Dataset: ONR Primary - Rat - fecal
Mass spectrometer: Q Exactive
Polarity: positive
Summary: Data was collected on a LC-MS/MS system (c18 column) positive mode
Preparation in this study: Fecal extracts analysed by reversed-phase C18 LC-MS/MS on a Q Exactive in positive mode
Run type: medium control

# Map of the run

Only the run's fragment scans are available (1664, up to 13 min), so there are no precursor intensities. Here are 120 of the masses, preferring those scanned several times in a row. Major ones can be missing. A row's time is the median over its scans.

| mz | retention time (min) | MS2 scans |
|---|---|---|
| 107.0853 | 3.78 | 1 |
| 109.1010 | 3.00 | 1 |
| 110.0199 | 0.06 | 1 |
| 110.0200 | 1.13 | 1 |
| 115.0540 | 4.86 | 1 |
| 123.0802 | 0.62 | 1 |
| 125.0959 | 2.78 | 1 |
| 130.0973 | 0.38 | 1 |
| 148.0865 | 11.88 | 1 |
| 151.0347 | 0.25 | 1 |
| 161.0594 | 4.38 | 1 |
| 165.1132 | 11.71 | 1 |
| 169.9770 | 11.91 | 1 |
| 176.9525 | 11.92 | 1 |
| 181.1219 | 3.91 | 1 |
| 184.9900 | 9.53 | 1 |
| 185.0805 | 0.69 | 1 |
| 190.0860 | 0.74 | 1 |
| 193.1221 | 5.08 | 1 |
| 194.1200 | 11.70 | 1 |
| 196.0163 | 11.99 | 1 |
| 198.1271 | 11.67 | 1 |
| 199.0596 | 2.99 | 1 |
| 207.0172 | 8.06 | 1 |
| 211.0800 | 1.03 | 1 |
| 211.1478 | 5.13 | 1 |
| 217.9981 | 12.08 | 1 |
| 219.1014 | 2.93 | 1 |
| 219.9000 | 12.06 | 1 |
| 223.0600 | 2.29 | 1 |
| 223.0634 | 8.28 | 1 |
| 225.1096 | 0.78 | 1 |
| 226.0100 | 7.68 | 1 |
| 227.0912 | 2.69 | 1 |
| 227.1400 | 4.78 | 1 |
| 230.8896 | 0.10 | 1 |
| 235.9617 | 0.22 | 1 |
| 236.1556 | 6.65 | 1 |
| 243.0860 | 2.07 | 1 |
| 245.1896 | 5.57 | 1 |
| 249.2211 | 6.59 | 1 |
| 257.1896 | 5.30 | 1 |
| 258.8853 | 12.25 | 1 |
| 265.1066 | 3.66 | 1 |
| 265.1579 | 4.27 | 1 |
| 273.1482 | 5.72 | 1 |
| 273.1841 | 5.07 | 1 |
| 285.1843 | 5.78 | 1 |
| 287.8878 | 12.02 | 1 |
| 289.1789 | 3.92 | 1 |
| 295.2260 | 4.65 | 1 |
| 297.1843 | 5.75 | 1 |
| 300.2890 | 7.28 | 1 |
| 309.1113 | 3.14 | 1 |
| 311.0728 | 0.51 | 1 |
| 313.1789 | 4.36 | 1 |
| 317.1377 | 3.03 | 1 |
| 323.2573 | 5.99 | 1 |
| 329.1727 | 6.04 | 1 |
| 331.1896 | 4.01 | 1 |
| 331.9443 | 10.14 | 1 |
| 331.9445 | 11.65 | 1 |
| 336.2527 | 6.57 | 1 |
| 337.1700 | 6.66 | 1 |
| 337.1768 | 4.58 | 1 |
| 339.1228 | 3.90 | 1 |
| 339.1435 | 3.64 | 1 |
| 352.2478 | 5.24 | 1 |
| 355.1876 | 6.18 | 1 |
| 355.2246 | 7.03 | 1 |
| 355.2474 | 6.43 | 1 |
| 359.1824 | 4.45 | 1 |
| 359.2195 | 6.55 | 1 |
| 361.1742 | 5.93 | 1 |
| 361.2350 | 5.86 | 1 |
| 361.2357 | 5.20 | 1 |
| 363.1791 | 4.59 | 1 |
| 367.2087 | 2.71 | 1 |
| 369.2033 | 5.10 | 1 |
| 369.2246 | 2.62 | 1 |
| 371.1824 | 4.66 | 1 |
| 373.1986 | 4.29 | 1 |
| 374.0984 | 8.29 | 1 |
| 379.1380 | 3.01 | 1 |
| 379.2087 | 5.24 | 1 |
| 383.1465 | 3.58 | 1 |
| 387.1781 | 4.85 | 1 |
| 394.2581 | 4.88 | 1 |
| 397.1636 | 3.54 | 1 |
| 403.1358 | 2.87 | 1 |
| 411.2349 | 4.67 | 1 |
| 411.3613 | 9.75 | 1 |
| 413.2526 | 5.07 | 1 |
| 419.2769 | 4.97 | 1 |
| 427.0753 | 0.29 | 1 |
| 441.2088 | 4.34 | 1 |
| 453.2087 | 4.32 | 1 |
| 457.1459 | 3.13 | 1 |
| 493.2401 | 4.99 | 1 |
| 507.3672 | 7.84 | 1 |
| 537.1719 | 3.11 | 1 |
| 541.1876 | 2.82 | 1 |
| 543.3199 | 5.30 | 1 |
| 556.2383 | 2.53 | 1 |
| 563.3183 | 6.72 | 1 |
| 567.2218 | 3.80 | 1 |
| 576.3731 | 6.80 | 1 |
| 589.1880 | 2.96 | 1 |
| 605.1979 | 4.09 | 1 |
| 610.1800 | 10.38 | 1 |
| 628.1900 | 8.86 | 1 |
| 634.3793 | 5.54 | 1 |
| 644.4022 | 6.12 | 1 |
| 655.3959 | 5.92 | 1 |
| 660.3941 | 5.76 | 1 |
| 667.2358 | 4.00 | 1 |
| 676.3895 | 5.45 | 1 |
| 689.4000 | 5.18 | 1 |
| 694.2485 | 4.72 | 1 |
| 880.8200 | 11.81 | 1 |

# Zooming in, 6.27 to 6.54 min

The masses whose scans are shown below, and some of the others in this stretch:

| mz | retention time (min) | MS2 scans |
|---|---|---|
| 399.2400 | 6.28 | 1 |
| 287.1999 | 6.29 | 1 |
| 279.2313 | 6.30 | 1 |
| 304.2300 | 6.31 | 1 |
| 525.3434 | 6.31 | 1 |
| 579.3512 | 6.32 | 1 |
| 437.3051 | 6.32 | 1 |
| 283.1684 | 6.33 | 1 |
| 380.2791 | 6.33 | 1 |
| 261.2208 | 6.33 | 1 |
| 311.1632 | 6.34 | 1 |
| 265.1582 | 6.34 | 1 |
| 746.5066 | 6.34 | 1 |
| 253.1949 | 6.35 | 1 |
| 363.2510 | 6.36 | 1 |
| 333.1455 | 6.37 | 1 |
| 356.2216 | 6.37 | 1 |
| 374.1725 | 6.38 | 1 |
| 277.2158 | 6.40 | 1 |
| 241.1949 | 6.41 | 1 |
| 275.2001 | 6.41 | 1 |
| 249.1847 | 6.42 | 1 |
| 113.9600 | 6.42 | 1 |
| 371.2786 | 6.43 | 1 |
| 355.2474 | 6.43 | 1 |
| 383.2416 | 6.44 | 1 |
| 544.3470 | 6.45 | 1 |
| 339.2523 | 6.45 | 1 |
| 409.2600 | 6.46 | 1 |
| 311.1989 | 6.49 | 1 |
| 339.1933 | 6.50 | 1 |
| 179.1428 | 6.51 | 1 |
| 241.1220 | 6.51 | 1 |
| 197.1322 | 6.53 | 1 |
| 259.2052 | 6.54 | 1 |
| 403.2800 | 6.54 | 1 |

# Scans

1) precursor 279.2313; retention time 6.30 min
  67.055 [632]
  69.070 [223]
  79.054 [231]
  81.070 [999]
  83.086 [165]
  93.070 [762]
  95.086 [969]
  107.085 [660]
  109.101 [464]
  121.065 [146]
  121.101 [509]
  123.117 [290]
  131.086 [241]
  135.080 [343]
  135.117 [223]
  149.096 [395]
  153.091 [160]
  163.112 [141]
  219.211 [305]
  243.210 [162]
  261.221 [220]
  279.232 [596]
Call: Ion formula C18H31O2+; adduct and structure open. Confidence 1.00. Class: Fatty Acyls.
Annotated peaks: 67.055: C5H7+; 69.070: C5H9+; 79.054: C6H7+; 81.070: C6H9+ (C12H22O2 lost); 83.086: C6H11+ (C12H20O2 lost); 93.070: C7H9+ (C11H22O2 lost); 95.086: C7H11+ (C11H20O2 lost); 107.085: C8H11+ (C10H20O2 lost); 109.101: C8H13+ (C10H18O2 lost); 121.065: C8H9O+ (C10H22O lost); 121.101: C9H13+ (C9H18O2 lost); 123.117: C9H15+ (C9H16O2 lost); 131.086: C10H11+; 135.080: C9H11O+ (C9H20O lost); 135.117: C10H15+ (C8H16O2 lost); 149.096: C10H13O+ (C8H18O lost); 153.091: C9H13O2+ (C9H18 lost); 163.112: C11H15O+ (C7H16O lost); 219.211: C16H27+ (C2H4O2 lost); 243.210: C18H27+ (2 H2O lost); 261.221: C18H29O+ (H2O lost); 279.232: C18H31O2+ (precursor)

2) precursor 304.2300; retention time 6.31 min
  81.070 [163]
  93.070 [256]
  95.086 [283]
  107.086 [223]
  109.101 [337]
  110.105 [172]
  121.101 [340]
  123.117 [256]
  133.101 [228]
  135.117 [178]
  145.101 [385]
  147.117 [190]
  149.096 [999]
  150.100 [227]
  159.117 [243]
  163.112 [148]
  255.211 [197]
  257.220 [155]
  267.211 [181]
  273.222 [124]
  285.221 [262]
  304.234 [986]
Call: By mass alone: 95.086 C7H11+, 93.070 C7H9+, 81.070 C6H9+. Formula candidates: C16H34NO2S+, score 0.46.

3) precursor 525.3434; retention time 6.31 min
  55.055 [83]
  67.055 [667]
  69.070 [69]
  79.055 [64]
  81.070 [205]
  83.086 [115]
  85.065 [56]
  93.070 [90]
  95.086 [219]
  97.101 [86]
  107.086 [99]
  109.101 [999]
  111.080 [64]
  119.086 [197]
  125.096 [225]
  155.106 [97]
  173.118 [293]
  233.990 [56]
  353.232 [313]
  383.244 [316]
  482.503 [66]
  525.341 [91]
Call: By mass alone: 173.118 C9H17O3+, 125.096 C8H13O+, 119.086 C9H11+, 111.080 C7H11O+, 109.101 C8H13+, 107.086 C8H11+, 97.101 C7H13+, 95.086 C7H11+, 93.070 C7H9+, 85.065 C5H9O+, 83.086 C6H11+, 81.070 C6H9+, 79.055 C6H7+, 69.070 C5H9+, 67.055 C5H7+.

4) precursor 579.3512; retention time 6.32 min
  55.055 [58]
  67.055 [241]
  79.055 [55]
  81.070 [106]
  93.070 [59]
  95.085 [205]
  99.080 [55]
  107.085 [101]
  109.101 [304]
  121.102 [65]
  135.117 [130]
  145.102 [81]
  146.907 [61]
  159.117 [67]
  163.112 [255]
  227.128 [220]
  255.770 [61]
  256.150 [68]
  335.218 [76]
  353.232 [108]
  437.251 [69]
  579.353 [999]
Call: By mass alone: 163.112 C11H15O+, 135.117 C10H15+, 109.101 C8H13+, 107.085 C8H11+, 99.080 C6H11O+, 95.085 C7H11+, 93.070 C7H9+, 81.070 C6H9+, 79.055 C6H7+, 67.055 C5H7+, 55.055 C4H7+.

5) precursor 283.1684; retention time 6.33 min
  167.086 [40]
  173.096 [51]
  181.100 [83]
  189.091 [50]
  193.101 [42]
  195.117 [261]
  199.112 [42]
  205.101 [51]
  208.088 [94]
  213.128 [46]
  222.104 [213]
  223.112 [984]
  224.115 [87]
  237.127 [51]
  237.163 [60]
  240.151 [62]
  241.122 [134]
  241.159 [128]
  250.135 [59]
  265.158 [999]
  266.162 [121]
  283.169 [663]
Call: Ion formula C19H23O2+; adduct and structure open. Confidence 1.00.
Annotated peaks: 167.086: C13H11+ (C6H12O2 lost); 173.096: C12H13O+ (C7H10O lost); 181.100: C14H13+ (C5H10O2 lost); 189.091: C12H13O2+ (C7H10 lost); 193.101: C15H13+ (C4H10O2 lost); 195.117: C15H15+ (C4H8O2 lost); 199.112: C14H15O+ (C5H8O lost); 205.101: C16H13+; 213.128: C15H17O+ (C4H6O lost); 222.104: C16H14O+•; 223.112: C16H15O+ (C3H8O lost); 237.127: C17H17O+ (C2H6O lost); 237.163: C18H21+ (CH2O2 lost); 241.122: C16H17O2+ (C3H6 lost); 241.159: C17H21O+ (C2H2O lost); 265.158: C19H21O+ (H2O lost); 283.169: C19H23O2+ (precursor)

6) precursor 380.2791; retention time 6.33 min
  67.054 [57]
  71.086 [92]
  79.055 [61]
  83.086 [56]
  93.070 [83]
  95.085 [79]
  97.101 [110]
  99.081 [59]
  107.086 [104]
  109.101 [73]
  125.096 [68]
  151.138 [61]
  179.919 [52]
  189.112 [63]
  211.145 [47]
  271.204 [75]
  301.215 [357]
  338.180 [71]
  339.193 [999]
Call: Ion formula C22H38NO4+; adduct and structure open. A better scan would help confirm this. Much of the strong signal is not assigned to this ion.

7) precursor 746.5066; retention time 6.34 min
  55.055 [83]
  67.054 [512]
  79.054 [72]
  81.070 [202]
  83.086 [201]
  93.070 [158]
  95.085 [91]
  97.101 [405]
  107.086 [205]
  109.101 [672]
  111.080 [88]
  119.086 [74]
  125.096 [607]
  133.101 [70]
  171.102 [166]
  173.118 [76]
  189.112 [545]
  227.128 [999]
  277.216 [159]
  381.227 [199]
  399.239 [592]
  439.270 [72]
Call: By mass alone: 173.118 C9H17O3+, 171.102 C9H15O3+, 133.101 C10H13+, 125.096 C8H13O+, 119.086 C9H11+, 111.080 C7H11O+, 109.101 C8H13+, 107.086 C8H11+, 97.101 C7H13+, 95.085 C7H11+, 93.070 C7H9+, 83.086 C6H11+, 81.070 C6H9+, 79.054 C6H7+, 67.054 C5H7+, 55.055 C4H7+.

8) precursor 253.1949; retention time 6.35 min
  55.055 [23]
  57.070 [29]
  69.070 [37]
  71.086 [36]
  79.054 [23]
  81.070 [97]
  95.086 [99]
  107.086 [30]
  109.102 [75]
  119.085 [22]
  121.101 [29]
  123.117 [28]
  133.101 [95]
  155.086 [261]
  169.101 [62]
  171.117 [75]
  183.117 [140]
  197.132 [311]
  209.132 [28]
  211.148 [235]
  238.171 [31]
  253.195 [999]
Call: Ion formula C19H25+; adduct and structure open. Confidence 1.00.
Annotated peaks: 55.055: C4H7+ (C15H18 lost); 57.070: C4H9+ (C15H16 lost); 69.070: C5H9+ (C14H16 lost); 71.086: C5H11+ (C14H14 lost); 79.054: C6H7+ (C13H18 lost); 81.070: C6H9+ (C13H16 lost); 95.086: C7H11+ (C12H14 lost); 107.086: C8H11+ (C11H14 lost); 109.102: C8H13+ (C11H12 lost); 119.085: C9H11+ (C10H14 lost); 121.101: C9H13+ (C10H12 lost); 123.117: C9H15+ (C10H10 lost); 133.101: C10H13+ (C9H12 lost); 155.086: C12H11+ (C7H14 lost); 169.101: C13H13+ (C6H12 lost); 171.117: C13H15+ (C6H10 lost); 183.117: C14H15+ (C5H10 lost); 197.132: C15H17+ (C4H8 lost); 209.132: C16H17+ (C3H8 lost); 211.148: C16H19+ (C3H6 lost); 238.171: C18H22+•; 253.195: C19H25+ (precursor)

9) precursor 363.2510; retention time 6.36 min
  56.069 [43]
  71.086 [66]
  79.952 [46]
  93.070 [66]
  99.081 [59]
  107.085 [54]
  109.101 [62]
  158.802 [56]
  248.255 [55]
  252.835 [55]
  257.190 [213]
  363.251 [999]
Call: By mass alone: 109.101 C8H13+, 107.085 C8H11+, 99.081 C6H11O+, 93.070 C7H9+, 71.086 C5H11+. Formula candidates: C22H35O4+, score 0.33.

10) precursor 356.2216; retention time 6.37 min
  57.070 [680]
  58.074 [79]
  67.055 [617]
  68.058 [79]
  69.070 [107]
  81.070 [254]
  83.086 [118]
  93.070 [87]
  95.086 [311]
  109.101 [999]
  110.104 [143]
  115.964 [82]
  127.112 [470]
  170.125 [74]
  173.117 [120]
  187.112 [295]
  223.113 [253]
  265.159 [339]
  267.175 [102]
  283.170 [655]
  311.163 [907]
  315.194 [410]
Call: Mass differences fit C2H7N to 311.163, C3H9NO2 to 265.159. By mass alone: 173.117 C9H17O3+, 127.112 C8H15O+, 109.101 C8H13+, 95.086 C7H11+, 93.070 C7H9+, 83.086 C6H11+, 81.070 C6H9+, 69.070 C5H9+, 67.055 C5H7+.

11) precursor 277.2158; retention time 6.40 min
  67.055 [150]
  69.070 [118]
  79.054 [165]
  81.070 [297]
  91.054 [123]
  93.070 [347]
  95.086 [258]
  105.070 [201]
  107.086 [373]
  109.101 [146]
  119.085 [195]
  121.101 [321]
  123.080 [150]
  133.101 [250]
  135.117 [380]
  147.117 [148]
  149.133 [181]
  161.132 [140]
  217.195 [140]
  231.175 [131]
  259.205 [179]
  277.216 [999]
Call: Ion formula C18H29O2+; adduct and structure open. Confidence 1.00.
Annotated peaks: 67.055: C5H7+; 69.070: C5H9+; 79.054: C6H7+ (C12H22O2 lost); 81.070: C6H9+ (C12H20O2 lost); 91.054: C7H7+ (C11H22O2 lost); 93.070: C7H9+ (C11H20O2 lost); 95.086: C7H11+ (C11H18O2 lost); 105.070: C8H9+ (C10H20O2 lost); 107.086: C8H11+ (C10H18O2 lost); 109.101: C8H13+ (C10H16O2 lost); 119.085: C9H11+ (C9H18O2 lost); 121.101: C9H13+ (C9H16O2 lost); 123.080: C8H11O+ (C10H18O lost); 133.101: C10H13+ (C8H16O2 lost); 135.117: C10H15+ (C8H14O2 lost); 147.117: C11H15+ (C7H14O2 lost); 149.133: C11H17+ (C7H12O2 lost); 161.132: C12H17+ (C6H12O2 lost); 217.195: C16H25+ (C2H4O2 lost); 231.175: C16H23O+ (C2H6O lost); 259.205: C18H27O+ (H2O lost); 277.216: C18H29O2+ (precursor)

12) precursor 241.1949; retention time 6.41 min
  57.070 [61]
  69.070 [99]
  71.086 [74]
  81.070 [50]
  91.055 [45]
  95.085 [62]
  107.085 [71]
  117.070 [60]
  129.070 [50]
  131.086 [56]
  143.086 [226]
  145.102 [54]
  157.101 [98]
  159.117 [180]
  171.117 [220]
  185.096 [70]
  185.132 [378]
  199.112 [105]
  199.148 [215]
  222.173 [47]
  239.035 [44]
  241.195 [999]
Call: Ion formula C18H25+; adduct and structure open. Confidence 1.00.
Annotated peaks: 57.070: C4H9+ (C14H16 lost); 69.070: C5H9+ (C13H16 lost); 71.086: C5H11+ (C13H14 lost); 81.070: C6H9+ (C12H16 lost); 91.055: C7H7+ (C11H18 lost); 95.085: C7H11+ (C11H14 lost); 107.085: C8H11+ (C10H14 lost); 117.070: C9H9+ (C9H16 lost); 129.070: C10H9+ (C8H16 lost); 131.086: C10H11+ (C8H14 lost); 143.086: C11H11+ (C7H14 lost); 145.102: C11H13+ (C7H12 lost); 157.101: C12H13+ (C6H12 lost); 159.117: C12H15+ (C6H10 lost); 171.117: C13H15+ (C5H10 lost); 185.132: C14H17+ (C4H8 lost); 199.148: C15H19+ (C3H6 lost); 241.195: C18H25+ (precursor)

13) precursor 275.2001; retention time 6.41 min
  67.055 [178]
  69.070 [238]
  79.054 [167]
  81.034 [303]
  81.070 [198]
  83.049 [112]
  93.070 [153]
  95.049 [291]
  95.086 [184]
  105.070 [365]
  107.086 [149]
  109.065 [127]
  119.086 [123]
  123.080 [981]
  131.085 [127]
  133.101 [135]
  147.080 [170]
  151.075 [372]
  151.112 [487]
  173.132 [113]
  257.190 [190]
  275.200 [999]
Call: Ion formula C18H27O2+; adduct and structure open. Confidence 1.00.
Annotated peaks: 67.055: C5H7+; 69.070: C5H9+; 79.054: C6H7+ (C12H20O2 lost); 81.034: C5H5O+ (C13H22O lost); 81.070: C6H9+ (C12H18O2 lost); 83.049: C5H7O+ (C13H20O lost); 93.070: C7H9+ (C11H18O2 lost); 95.049: C6H7O+ (C12H20O lost); 95.086: C7H11+ (C11H16O2 lost); 105.070: C8H9+ (C10H18O2 lost); 107.086: C8H11+ (C10H16O2 lost); 109.065: C7H9O+ (C11H18O lost); 119.086: C9H11+ (C9H16O2 lost); 123.080: C8H11O+ (C10H16O lost); 131.085: C10H11+ (C8H16O2 lost); 133.101: C10H13+ (C8H14O2 lost); 147.080: C10H11O+ (C8H16O lost); 151.075: C9H11O2+ (C9H16 lost); 151.112: C10H15O+ (C8H12O lost); 173.132: C13H17+ (C5H10O2 lost); 257.190: C18H25O+ (H2O lost); 275.200: C18H27O2+ (precursor)

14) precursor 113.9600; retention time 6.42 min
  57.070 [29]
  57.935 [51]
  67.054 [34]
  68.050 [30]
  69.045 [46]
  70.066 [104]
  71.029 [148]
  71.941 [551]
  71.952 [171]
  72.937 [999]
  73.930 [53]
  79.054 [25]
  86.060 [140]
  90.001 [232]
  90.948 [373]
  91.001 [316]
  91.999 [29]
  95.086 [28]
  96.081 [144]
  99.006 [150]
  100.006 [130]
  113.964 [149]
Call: Unassigned.

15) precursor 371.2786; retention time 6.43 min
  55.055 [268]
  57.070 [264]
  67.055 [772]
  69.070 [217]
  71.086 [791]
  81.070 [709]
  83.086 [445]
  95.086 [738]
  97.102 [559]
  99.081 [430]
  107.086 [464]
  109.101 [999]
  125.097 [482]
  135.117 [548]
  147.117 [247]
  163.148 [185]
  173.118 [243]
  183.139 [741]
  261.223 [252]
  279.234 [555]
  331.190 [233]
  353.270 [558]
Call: Tentatively the lipid MG 18:2;O (C21H38O5, [M+H]+). Confidence 0.53.
Annotated peaks: 55.055: C4H7+; 57.070: C4H9+; 67.055: C5H7+; 69.070: C5H9+; 71.086: C5H11+; 81.070: C6H9+; 83.086: C6H11+; 95.086: C7H11+; 97.102: C7H13+; 99.081: C6H11O+; 107.086: C8H11+; 109.101: C8H13+; 125.097: C8H13O+; 135.117: C10H15+; 147.117: C11H15+; 163.148: C12H19+; 173.118: C9H17O3+ (C12H22O2 lost); 183.139: C11H19O2+ (C10H20O3 lost)

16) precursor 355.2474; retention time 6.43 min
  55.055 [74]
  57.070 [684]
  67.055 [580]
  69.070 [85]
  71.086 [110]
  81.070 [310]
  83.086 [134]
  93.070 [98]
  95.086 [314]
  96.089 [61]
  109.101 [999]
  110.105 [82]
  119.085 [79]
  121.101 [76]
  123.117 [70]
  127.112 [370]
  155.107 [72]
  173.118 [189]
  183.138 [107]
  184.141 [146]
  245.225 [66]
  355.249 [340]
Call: Tentative composition C20H35O5+. Confidence 0.51.
Annotated peaks: 55.055: C4H7+; 57.070: C4H9+; 67.055: C5H7+; 69.070: C5H9+; 71.086: C5H11+; 81.070: C6H9+; 83.086: C6H11+; 93.070: C7H9+; 95.086: C7H11+; 109.101: C8H13+; 119.085: C9H11+; 121.101: C9H13+; 123.117: C9H15+; 127.112: C8H15O+; 155.107: C9H15O2+; 173.118: C9H17O3+ (C11H18O2 lost); 183.138: C11H19O2+ (C9H16O3 lost); 245.225: C18H29+ (C2H6O5 lost); 355.249: C20H35O5+ (precursor)

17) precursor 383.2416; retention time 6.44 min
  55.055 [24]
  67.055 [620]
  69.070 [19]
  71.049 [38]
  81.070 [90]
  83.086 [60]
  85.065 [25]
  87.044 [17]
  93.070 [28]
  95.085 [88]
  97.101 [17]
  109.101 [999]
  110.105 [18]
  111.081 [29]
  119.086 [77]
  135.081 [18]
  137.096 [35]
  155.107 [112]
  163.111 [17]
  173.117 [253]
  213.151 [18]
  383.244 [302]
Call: Formula candidates: C21H35O6+, score 0.83. Assuming C21H35O6+: assigned product ions: 173.117 C9H17O3+, 155.107 C9H15O2+, 119.086 C9H11+, 109.101 C8H13+, 95.085 C7H11+, 83.086 C6H11+, 81.070 C6H9+, 67.055 C5H7+.

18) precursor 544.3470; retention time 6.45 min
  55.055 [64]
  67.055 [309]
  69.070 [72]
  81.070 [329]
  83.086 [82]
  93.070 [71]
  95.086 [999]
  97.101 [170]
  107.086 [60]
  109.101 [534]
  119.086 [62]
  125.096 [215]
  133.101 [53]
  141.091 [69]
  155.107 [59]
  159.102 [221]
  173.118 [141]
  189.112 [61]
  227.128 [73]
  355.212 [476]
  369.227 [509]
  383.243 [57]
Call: Ion C28H50NO9+, likely [M+NH4]+ of C28H46O9; structure open. Confidence 0.97.
Annotated peaks: 55.055: C4H7+; 67.055: C5H7+; 69.070: C5H9+; 81.070: C6H9+; 83.086: C6H11+; 93.070: C7H9+; 95.086: C7H11+; 97.101: C7H13+; 107.086: C8H11+; 109.101: C8H13+; 119.086: C9H11+; 125.096: C8H13O+; 133.101: C10H13+; 141.091: C8H13O2+; 155.107: C9H15O2+; 159.102: C8H15O3+; 173.118: C9H17O3+; 189.112: C9H17O4+; 227.128: C12H19O4+; 355.212: C19H31O6+ (C9H19NO3 lost); 369.227: C20H33O6+ (C8H17NO3 lost); 383.243: C21H35O6+ (C7H15NO3 lost)

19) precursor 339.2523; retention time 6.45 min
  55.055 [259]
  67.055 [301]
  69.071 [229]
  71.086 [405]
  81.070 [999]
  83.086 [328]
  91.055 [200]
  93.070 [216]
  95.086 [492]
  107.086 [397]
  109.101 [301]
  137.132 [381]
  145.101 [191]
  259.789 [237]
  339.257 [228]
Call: Ion C20H35O4+, likely [M+H]+ of C20H34O4; structure open. Confidence 0.70.
Annotated peaks: 55.055: C4H7+; 67.055: C5H7+; 69.071: C5H9+; 71.086: C5H11+; 81.070: C6H9+; 83.086: C6H11+; 91.055: C7H7+; 93.070: C7H9+; 95.086: C7H11+; 107.086: C8H11+; 109.101: C8H13+; 137.132: C10H17+; 145.101: C11H13+; 339.257: C20H35O4+ (precursor)

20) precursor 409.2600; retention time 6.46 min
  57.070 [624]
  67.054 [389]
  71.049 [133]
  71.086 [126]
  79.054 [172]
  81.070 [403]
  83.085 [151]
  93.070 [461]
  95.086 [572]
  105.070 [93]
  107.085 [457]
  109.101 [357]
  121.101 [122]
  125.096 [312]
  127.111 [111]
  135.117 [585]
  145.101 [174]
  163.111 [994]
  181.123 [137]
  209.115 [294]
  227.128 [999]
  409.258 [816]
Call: By mass alone: 163.111 C11H15O+, 145.101 C11H13+, 135.117 C10H15+, 127.111 C8H15O+, 125.096 C8H13O+, 121.101 C9H13+, 109.101 C8H13+, 107.085 C8H11+, 105.070 C8H9+, 95.086 C7H11+, 93.070 C7H9+, 83.085 C6H11+, 81.070 C6H9+, 79.054 C6H7+, 71.086 C5H11+, 71.049 C4H7O+, 67.054 C5H7+, 57.070 C4H9+.

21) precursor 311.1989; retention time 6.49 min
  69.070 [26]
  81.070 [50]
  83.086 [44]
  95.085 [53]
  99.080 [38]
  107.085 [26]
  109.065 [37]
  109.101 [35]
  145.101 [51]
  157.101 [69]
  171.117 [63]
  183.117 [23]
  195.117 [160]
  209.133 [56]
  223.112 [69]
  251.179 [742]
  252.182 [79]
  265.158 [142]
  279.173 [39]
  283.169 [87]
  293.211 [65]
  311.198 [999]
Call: Mass differences fit C2H6O to 265.158, C2H4O2 to 251.179. By mass alone: 171.117 C13H15+, 157.101 C12H13+, 145.101 C11H13+, 109.065 C7H9O+, 99.080 C6H11O+, 95.085 C7H11+, 83.086 C6H11+, 81.070 C6H9+. Formula candidates: C21H27O2+, score 0.35.

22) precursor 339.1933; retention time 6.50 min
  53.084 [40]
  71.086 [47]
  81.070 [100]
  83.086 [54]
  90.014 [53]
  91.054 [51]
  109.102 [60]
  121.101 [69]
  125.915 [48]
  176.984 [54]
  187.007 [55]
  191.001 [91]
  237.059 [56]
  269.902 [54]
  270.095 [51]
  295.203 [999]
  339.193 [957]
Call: Ion C20H28NaO3+, likely [M+Na]+ of C20H28O3; structure open. A better scan would help confirm this. Confidence 0.73.
Annotated peaks: 71.086: C5H11+; 81.070: C6H9+; 83.086: C6H11+; 91.054: C7H7+; 109.102: C8H13+; 121.101: C9H13+; 295.203: C19H28NaO+ (CO2 lost); 339.193: C20H28NaO3+ (precursor)

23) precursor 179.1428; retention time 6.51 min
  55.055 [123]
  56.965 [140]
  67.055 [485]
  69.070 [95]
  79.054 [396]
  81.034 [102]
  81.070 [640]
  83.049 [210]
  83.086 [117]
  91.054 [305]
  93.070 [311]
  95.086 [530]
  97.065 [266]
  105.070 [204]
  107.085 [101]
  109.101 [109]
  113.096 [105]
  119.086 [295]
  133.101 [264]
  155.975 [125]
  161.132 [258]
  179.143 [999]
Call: Ion formula C12H19O+; adduct and structure open. Confidence 0.99.
Annotated peaks: 55.055: C4H7+ (C8H12O lost); 67.055: C5H7+ (C7H12O lost); 69.070: C5H9+ (C7H10O lost); 79.054: C6H7+ (C6H12O lost); 81.034: C5H5O+ (C7H14 lost); 81.070: C6H9+ (C6H10O lost); 83.049: C5H7O+ (C7H12 lost); 83.086: C6H11+ (C6H8O lost); 91.054: C7H7+ (C5H12O lost); 93.070: C7H9+ (C5H10O lost); 95.086: C7H11+ (C5H8O lost); 97.065: C6H9O+ (C6H10 lost); 105.070: C8H9+ (C4H10O lost); 107.085: C8H11+ (C4H8O lost); 109.101: C8H13+ (C4H6O lost); 113.096: C7H13O+ (C5H6 lost); 119.086: C9H11+ (C3H8O lost); 133.101: C10H13+ (C2H6O lost); 161.132: C12H17+ (H2O lost); 179.143: C12H19O+ (precursor)

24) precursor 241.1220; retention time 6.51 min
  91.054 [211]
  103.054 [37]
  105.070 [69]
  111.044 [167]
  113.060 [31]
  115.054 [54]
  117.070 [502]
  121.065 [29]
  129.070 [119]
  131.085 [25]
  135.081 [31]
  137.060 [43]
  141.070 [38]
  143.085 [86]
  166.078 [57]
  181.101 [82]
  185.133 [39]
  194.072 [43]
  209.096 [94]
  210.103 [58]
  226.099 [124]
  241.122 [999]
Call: Ion formula C16H17O2+; adduct and structure open. Confidence 1.00.
Annotated peaks: 91.054: C7H7+ (C9H10O2 lost); 103.054: C8H7+ (C8H10O2 lost); 105.070: C8H9+ (C8H8O2 lost); 111.044: C6H7O2+ (C10H10 lost); 113.060: C6H9O2+ (C10H8 lost); 115.054: C9H7+ (C7H10O2 lost); 117.070: C9H9+ (C7H8O2 lost); 121.065: C8H9O+ (C8H8O lost); 129.070: C10H9+ (C6H8O2 lost); 131.085: C10H11+ (C6H6O2 lost); 135.081: C9H11O+ (C7H6O lost); 137.060: C8H9O2+ (C8H8 lost); 141.070: C11H9+ (C5H8O2 lost); 143.085: C11H11+ (C5H6O2 lost); 166.078: C13H10+•; 181.101: C14H13+ (C2H4O2 lost); 185.133: C14H17+ (C2O2 lost); 209.096: C15H13O+ (CH4O lost); 210.103: C15H14O+•; 226.099: C15H14O2+•; 241.122: C16H17O2+ (precursor)

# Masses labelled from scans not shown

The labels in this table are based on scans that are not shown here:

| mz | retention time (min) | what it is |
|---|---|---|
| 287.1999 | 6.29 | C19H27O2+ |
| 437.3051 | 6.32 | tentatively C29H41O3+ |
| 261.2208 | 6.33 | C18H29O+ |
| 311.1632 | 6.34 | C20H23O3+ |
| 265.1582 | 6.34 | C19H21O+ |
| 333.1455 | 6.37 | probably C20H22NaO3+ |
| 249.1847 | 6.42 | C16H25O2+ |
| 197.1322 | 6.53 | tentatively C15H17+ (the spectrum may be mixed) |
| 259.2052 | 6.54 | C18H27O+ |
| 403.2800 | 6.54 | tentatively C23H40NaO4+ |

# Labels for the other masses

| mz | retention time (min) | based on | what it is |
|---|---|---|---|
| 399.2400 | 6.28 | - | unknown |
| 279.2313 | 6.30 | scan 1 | C18H31O2+ |
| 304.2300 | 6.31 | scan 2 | unknown |
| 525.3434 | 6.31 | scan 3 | unknown |
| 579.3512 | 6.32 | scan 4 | unknown |
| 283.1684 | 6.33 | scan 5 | C19H23O2+ |
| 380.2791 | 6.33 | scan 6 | probably C22H38NO4+ (the spectrum may be mixed) |
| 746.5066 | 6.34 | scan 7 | unknown |
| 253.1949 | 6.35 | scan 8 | C19H25+ |
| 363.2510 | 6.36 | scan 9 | unknown |
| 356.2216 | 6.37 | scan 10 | unknown |
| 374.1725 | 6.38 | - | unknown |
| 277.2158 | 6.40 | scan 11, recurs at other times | C18H29O2+ (perhaps background, or a peak's tail) |
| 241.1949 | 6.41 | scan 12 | C18H25+ |
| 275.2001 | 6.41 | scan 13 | C18H27O2+ |
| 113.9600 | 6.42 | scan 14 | unknown |
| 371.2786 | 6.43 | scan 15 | tentatively MG 18:2;O, C21H38O5 [M+H]+ |
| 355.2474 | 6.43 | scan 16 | tentatively C20H35O5+ |
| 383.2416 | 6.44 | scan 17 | unknown |
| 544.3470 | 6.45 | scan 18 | probably C28H46O9 [M+NH4]+ |
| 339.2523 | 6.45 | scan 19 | probably C20H34O4 [M+H]+ |
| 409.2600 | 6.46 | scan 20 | unknown |
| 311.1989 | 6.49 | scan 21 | unknown |
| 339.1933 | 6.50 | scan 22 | probably C20H28O3 [M+Na]+ |
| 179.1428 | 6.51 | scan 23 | C12H19O+ |
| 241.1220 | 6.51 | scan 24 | C16H17O2+ |